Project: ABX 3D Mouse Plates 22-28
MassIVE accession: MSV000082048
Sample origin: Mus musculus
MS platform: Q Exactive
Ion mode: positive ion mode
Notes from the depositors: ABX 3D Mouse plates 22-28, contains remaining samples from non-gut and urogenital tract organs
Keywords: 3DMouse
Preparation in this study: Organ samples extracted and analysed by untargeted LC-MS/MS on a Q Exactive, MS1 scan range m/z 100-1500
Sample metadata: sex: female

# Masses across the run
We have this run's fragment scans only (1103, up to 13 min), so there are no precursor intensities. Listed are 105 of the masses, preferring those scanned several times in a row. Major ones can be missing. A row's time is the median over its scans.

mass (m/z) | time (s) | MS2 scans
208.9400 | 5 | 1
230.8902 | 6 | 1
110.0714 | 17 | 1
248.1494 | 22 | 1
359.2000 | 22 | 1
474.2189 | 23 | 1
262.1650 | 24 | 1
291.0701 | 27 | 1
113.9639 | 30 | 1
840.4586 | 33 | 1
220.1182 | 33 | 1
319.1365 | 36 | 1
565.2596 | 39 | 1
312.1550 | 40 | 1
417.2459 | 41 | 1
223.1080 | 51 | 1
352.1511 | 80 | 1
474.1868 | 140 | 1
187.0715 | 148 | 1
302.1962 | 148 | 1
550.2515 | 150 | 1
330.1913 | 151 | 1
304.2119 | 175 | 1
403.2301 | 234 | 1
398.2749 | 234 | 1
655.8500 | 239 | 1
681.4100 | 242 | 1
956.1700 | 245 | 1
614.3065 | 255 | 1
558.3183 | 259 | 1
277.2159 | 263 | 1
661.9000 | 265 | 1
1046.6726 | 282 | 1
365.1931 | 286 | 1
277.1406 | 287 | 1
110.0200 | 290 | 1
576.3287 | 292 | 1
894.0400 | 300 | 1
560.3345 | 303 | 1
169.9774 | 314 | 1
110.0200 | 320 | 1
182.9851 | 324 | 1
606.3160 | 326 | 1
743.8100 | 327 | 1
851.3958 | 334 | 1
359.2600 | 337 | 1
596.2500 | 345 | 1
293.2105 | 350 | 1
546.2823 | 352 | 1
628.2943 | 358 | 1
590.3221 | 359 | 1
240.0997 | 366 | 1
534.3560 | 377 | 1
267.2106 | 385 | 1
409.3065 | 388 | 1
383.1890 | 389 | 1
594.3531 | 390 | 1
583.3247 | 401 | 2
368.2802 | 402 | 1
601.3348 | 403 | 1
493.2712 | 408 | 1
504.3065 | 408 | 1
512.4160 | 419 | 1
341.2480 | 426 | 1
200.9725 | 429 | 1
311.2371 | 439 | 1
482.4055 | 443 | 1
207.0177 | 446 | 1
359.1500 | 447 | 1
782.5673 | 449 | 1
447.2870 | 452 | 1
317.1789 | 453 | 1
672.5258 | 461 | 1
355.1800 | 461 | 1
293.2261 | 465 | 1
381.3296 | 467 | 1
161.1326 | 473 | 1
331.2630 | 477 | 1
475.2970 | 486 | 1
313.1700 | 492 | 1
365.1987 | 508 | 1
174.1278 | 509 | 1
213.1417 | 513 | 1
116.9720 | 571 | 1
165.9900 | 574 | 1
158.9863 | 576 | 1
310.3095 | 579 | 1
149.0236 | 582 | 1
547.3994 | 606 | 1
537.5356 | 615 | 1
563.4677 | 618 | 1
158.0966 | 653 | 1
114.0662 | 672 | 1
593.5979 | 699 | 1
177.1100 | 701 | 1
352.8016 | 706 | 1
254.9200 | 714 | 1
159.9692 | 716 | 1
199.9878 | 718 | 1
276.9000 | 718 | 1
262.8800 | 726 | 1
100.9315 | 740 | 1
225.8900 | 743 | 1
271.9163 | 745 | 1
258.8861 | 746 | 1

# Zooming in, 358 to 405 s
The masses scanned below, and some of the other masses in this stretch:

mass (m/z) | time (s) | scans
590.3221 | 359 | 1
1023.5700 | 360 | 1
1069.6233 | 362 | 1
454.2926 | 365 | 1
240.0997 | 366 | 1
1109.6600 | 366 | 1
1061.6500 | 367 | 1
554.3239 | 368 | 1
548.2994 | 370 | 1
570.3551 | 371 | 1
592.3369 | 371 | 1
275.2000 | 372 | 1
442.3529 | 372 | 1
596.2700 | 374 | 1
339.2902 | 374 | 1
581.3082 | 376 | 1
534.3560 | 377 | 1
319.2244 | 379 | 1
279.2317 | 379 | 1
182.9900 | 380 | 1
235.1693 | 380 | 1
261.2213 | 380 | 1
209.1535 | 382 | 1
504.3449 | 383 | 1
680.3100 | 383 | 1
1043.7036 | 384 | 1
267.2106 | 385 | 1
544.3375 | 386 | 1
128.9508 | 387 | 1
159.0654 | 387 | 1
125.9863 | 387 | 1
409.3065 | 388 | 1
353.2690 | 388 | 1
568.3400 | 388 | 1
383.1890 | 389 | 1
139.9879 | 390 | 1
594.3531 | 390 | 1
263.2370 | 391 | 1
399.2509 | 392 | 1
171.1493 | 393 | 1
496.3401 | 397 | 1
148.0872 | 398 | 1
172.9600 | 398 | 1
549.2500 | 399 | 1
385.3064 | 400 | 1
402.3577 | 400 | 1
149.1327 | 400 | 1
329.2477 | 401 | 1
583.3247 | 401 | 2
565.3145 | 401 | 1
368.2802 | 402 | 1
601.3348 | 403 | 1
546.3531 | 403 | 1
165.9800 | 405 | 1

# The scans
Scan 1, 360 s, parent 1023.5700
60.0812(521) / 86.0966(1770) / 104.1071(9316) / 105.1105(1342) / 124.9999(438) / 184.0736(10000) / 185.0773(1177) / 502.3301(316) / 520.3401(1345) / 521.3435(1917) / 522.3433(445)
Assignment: Fragments with one fitting formula: 104.1071 C5H14NO+, 86.0966 C5H12N+, 60.0812 C3H10N+. Often a marker: 104.1071 (choline); isomers are possible.

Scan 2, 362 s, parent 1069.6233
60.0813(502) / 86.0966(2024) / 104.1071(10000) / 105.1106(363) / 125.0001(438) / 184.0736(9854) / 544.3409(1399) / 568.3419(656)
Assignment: Fragments with one fitting formula: 104.1071 C5H14NO+, 86.0966 C5H12N+, 60.0813 C3H10N+. Often a marker: 104.1071 (choline); isomers are possible.

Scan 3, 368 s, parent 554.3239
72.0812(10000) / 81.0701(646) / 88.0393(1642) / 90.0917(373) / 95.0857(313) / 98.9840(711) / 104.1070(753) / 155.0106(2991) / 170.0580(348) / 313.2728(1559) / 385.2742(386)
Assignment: Tentative formulas, best first: C29H49NO7P+ 0.80. Top candidate: [M+H]+ of C29H48NO7P. If C29H49NO7P+: fragments: 155.0106 C3H8O5P+, 72.0812 C4H10N+.

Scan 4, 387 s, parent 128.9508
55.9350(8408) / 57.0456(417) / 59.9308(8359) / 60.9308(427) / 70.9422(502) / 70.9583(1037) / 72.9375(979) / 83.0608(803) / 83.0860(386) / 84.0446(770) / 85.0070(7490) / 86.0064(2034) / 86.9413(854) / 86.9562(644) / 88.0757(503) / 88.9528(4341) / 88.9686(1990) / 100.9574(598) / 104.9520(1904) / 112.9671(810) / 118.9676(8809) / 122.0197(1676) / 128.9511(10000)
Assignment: Likely inorganic or metal-containing ion.

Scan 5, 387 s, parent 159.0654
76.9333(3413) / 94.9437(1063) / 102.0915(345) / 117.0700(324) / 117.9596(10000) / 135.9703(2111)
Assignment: Likely inorganic or metal-containing ion.

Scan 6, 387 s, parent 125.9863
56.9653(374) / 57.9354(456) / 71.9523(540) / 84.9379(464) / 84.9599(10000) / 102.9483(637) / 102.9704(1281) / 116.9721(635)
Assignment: Likely inorganic or metal-containing ion.

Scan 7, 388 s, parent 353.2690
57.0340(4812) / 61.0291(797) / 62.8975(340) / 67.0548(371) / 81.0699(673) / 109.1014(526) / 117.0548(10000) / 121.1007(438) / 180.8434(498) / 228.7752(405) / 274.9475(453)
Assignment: The ion is C21H37O4+. This scan alone may not settle the call.

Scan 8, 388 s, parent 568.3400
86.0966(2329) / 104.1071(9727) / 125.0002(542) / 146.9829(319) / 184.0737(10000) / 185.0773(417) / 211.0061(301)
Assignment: Assigned ions: 184.0737 C5H15NO4P+, 104.1071 C5H14NO+. Tentatively the lipid LPC 22:6 (C30H50NO7P, [M+H]+).

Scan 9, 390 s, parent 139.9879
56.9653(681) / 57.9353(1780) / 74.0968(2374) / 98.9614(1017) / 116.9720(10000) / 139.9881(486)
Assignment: Likely inorganic or metal-containing ion. This scan alone may not settle the call.

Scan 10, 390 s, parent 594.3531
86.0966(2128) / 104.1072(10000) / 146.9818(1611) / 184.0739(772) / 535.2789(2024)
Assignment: Precursor loses C3H9N to 535.2789. Peaks explained: 535.2789 C27H45NaO7P+, 146.9818 C2H5NaO4P+, 104.1072 C5H14NO+, 86.0966 C5H12N+. Tentatively the lipid LPC 22:4 (C30H54NO7P, [M+Na]+).

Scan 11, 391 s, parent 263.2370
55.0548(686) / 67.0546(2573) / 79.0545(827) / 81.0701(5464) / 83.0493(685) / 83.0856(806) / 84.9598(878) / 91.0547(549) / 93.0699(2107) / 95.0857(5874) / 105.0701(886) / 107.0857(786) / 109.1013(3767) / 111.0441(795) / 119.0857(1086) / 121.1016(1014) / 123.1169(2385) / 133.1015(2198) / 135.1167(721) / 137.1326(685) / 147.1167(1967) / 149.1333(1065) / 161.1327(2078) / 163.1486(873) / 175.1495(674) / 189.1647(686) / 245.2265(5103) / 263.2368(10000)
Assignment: Precursor loses H2O to 245.2265. Fragment formulas: 245.2265 C18H29+, 109.1013 C8H13+, 95.0857 C7H11+, 81.0701 C6H9+. The ion is C18H31O+. Class: Fatty Acyls.

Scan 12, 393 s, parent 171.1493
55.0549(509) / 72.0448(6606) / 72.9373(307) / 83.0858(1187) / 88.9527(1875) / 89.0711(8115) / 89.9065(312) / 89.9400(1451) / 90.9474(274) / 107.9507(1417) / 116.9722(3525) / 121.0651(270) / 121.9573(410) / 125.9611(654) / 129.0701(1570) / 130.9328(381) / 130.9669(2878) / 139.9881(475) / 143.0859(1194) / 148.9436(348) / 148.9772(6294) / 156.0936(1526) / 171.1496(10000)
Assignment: Fragment formulas: 89.0711 C3H9N2O+, 83.0858 C6H11+, 72.0448 C3H6NO+. [M+H]+ of C9H18N2O; a weak lead is 3-Cyclohexyl-1,1-dimethylurea, CN(C)C(=O)NC1CCCCC1 or something close to it.

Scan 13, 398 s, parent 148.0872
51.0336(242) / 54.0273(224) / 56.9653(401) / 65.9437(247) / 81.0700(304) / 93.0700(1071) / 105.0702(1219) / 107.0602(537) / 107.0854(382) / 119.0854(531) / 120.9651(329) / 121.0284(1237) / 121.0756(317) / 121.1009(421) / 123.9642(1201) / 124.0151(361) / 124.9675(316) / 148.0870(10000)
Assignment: Precursor loses HCN to 121.0756. Peaks explained: 121.0756 C7H9N2+, 107.0602 C6H7N2+, 93.0700 C7H9+, 81.0700 C6H9+. The ion is C8H10N3+.

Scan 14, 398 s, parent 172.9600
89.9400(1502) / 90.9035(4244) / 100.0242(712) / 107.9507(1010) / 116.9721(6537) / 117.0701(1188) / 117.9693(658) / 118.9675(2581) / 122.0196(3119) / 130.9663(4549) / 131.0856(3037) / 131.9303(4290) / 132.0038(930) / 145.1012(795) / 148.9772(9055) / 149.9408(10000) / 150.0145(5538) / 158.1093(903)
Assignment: Likely inorganic or metal-containing ion.

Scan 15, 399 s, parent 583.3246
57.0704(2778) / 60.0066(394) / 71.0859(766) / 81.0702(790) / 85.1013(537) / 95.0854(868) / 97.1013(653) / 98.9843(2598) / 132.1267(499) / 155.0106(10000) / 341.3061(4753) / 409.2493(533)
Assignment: Assigned product ions: 341.3061 C21H41O3+, 155.0106 C3H8O5P+, 98.9843 H4O4P+, 95.0854 C7H11+, 81.0702 C6H9+, 57.0704 C4H9+. Likely the lipid LPI 18:0 (C27H53O12P, [M+H-H2O]+).

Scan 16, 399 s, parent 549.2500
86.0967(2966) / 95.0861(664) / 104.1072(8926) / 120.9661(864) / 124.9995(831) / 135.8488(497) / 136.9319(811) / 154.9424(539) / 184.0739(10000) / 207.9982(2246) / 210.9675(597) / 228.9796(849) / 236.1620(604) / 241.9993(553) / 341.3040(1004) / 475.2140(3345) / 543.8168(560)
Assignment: Fragments with one fitting formula: 104.1072 C5H14NO+, 95.0861 C7H11+, 86.0967 C5H12N+. Often a marker: 104.1072 (choline); isomers are possible.

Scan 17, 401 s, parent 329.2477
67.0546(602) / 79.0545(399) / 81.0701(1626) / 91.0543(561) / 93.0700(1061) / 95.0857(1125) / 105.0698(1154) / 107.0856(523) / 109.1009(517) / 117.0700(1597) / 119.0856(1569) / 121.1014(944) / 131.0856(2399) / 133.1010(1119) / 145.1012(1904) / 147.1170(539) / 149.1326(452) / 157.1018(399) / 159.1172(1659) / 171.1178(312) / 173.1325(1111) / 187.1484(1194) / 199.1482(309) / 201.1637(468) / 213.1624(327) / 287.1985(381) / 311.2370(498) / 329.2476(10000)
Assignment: Precursor loses H2O to 311.2370. Assigned ions: 145.1012 C11H13+, 131.0856 C10H11+. Likely the lipid FA 22:5;O (C22H34O3, [M+H-H2O]+).

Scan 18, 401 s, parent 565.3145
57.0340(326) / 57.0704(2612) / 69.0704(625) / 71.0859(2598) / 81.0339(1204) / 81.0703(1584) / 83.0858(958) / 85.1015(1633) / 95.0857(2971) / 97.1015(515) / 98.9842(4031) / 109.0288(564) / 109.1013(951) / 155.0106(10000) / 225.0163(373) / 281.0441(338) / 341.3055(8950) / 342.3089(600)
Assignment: Appears at about the same time as scan 15, and the two masses fit one molecule, C27H53O12P, as [M+H-H2O]+ there and [M+H-2H2O]+ here. Assigned product ions: 341.3055 C21H41O3+, 155.0106 C3H8O5P+, 98.9842 H4O4P+, 95.0857 C7H11+, 71.0859 C5H11+, 57.0704 C4H9+. Likely the lipid LPI 18:0 (C27H53O12P, [M+H-2H2O]+).

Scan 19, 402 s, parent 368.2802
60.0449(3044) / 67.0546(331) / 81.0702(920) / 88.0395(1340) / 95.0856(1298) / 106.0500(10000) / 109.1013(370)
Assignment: Peaks explained: 106.0500 C3H8NO3+, 88.0395 C3H6NO2+, 60.0449 C2H6NO+. The ion is C21H38NO4+. Class: Carboxylic acids and derivatives.

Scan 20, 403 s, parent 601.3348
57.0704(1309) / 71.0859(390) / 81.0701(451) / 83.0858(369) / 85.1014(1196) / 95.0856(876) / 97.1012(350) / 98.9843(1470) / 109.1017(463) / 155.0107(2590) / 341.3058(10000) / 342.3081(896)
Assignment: Comes out with scan 15, and the two masses fit one molecule, C27H53O12P, as [M+H-H2O]+ there and [M+H]+ here. Assigned product ions: 341.3058 C21H41O3+, 155.0107 C3H8O5P+, 98.9843 H4O4P+, 95.0856 C7H11+, 85.1014 C6H13+, 57.0704 C4H9+. Likely the lipid LPI 18:0 (C27H53O12P, [M+H]+).

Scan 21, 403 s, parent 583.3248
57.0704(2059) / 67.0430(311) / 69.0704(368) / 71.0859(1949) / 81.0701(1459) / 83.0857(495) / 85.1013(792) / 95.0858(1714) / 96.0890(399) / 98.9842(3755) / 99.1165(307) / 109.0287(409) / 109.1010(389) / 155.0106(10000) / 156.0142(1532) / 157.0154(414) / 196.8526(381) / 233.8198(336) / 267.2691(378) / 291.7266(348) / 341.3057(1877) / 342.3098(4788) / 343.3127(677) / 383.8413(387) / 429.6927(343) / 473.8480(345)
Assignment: Fragment formulas: 155.0106 C3H8O5P+, 98.9842 H4O4P+, 71.0859 C5H11+, 57.0704 C4H9+. Likely the lipid LPI 18:0 (C27H53O12P, [M+H-H2O]+).

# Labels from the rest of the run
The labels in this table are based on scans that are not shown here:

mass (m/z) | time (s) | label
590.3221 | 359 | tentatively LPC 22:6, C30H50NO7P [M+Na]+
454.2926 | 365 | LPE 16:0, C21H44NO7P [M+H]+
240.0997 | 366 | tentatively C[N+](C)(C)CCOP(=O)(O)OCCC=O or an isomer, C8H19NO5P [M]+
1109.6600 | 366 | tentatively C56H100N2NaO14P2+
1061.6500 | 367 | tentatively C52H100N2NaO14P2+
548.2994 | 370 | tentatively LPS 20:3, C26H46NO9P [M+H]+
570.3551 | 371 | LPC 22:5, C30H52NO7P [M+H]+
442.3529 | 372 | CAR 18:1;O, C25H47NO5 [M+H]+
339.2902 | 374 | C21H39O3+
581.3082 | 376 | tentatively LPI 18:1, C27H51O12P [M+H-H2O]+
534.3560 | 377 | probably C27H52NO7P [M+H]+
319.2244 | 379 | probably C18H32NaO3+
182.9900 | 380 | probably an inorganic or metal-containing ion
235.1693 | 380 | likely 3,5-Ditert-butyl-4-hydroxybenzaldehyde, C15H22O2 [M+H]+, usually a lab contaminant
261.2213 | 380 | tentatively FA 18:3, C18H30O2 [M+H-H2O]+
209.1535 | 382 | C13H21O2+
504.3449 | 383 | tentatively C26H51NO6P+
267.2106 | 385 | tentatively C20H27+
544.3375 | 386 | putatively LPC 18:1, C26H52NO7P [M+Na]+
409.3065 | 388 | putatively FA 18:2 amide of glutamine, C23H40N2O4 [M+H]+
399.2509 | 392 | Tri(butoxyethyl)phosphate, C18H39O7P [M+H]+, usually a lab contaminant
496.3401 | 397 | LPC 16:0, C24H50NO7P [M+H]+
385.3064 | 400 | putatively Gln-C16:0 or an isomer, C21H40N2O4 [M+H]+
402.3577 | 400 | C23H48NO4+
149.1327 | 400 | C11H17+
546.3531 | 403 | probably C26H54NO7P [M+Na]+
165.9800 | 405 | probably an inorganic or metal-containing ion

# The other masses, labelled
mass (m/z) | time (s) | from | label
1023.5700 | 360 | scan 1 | unlabelled
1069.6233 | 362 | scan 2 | unlabelled
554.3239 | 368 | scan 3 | unlabelled
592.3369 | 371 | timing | probably [M+Na]+ of the molecule that gives 570.3551 (LPC 22:5)
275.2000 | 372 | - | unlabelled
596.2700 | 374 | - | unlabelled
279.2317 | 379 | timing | probably [M+H]+ of the molecule that gives 261.2213 (tentatively FA 18:3)
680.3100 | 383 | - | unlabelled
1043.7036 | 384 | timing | probably [2M+H]+ of the molecule that gives 544.3375 (putatively LPC 18:1)
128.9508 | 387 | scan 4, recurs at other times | probably an inorganic or metal-containing ion (perhaps background, or a peak's tail)
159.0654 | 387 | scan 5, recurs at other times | probably an inorganic or metal-containing ion (perhaps background, or a peak's tail)
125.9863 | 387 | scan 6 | probably an inorganic or metal-containing ion
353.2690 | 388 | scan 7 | probably C21H37O4+
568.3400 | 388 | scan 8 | tentatively LPC 22:6, C30H50NO7P [M+H]+
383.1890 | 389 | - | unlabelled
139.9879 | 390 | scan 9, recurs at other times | probably an inorganic or metal-containing ion (perhaps background, or a peak's tail)
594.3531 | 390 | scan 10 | tentatively LPC 22:4, C30H54NO7P [M+Na]+
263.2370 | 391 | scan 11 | C18H31O+
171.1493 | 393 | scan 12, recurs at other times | tentatively 3-Cyclohexyl-1,1-dimethylurea or an isomer, C9H18N2O [M+H]+ (perhaps background, or a peak's tail)
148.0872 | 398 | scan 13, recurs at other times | probably C8H10N3+ (perhaps background, or a peak's tail)
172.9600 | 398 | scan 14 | probably an inorganic or metal-containing ion
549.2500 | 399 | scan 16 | unlabelled
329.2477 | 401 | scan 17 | likely FA 22:5;O, C22H34O3 [M+H-H2O]+
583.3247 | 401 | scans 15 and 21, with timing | probably [M+H-H2O]+ of the molecule that gives 601.3348 (likely LPI 18:0)
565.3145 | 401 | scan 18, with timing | probably [M+H-2H2O]+ of the molecule that gives 601.3348 (likely LPI 18:0)
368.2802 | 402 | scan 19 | C21H38NO4+
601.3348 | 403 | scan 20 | likely LPI 18:0, C27H53O12P [M+H]+

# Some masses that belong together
- At 371 s, 2 masses probably come from one molecule, LPC 22:5 (C30H52NO7P): 570.3551 [M+H]+ and 592.3369 [M+Na]+.
- At 380 s, 2 masses probably come from one molecule, tentatively FA 18:3 (C18H30O2): 261.2213 [M+H-H2O]+ and 279.2317 [M+H]+.
- At 386 s, 2 masses probably come from one molecule, putatively LPC 18:1 (C26H52NO7P): 544.3375 [M+Na]+ and 1043.7036 [2M+H]+.
- At 403 s, 3 masses probably come from one molecule, likely LPI 18:0 (C27H53O12P): 601.3348 [M+H]+, 583.3247 [M+H-H2O]+ and 565.3145 [M+H-2H2O]+.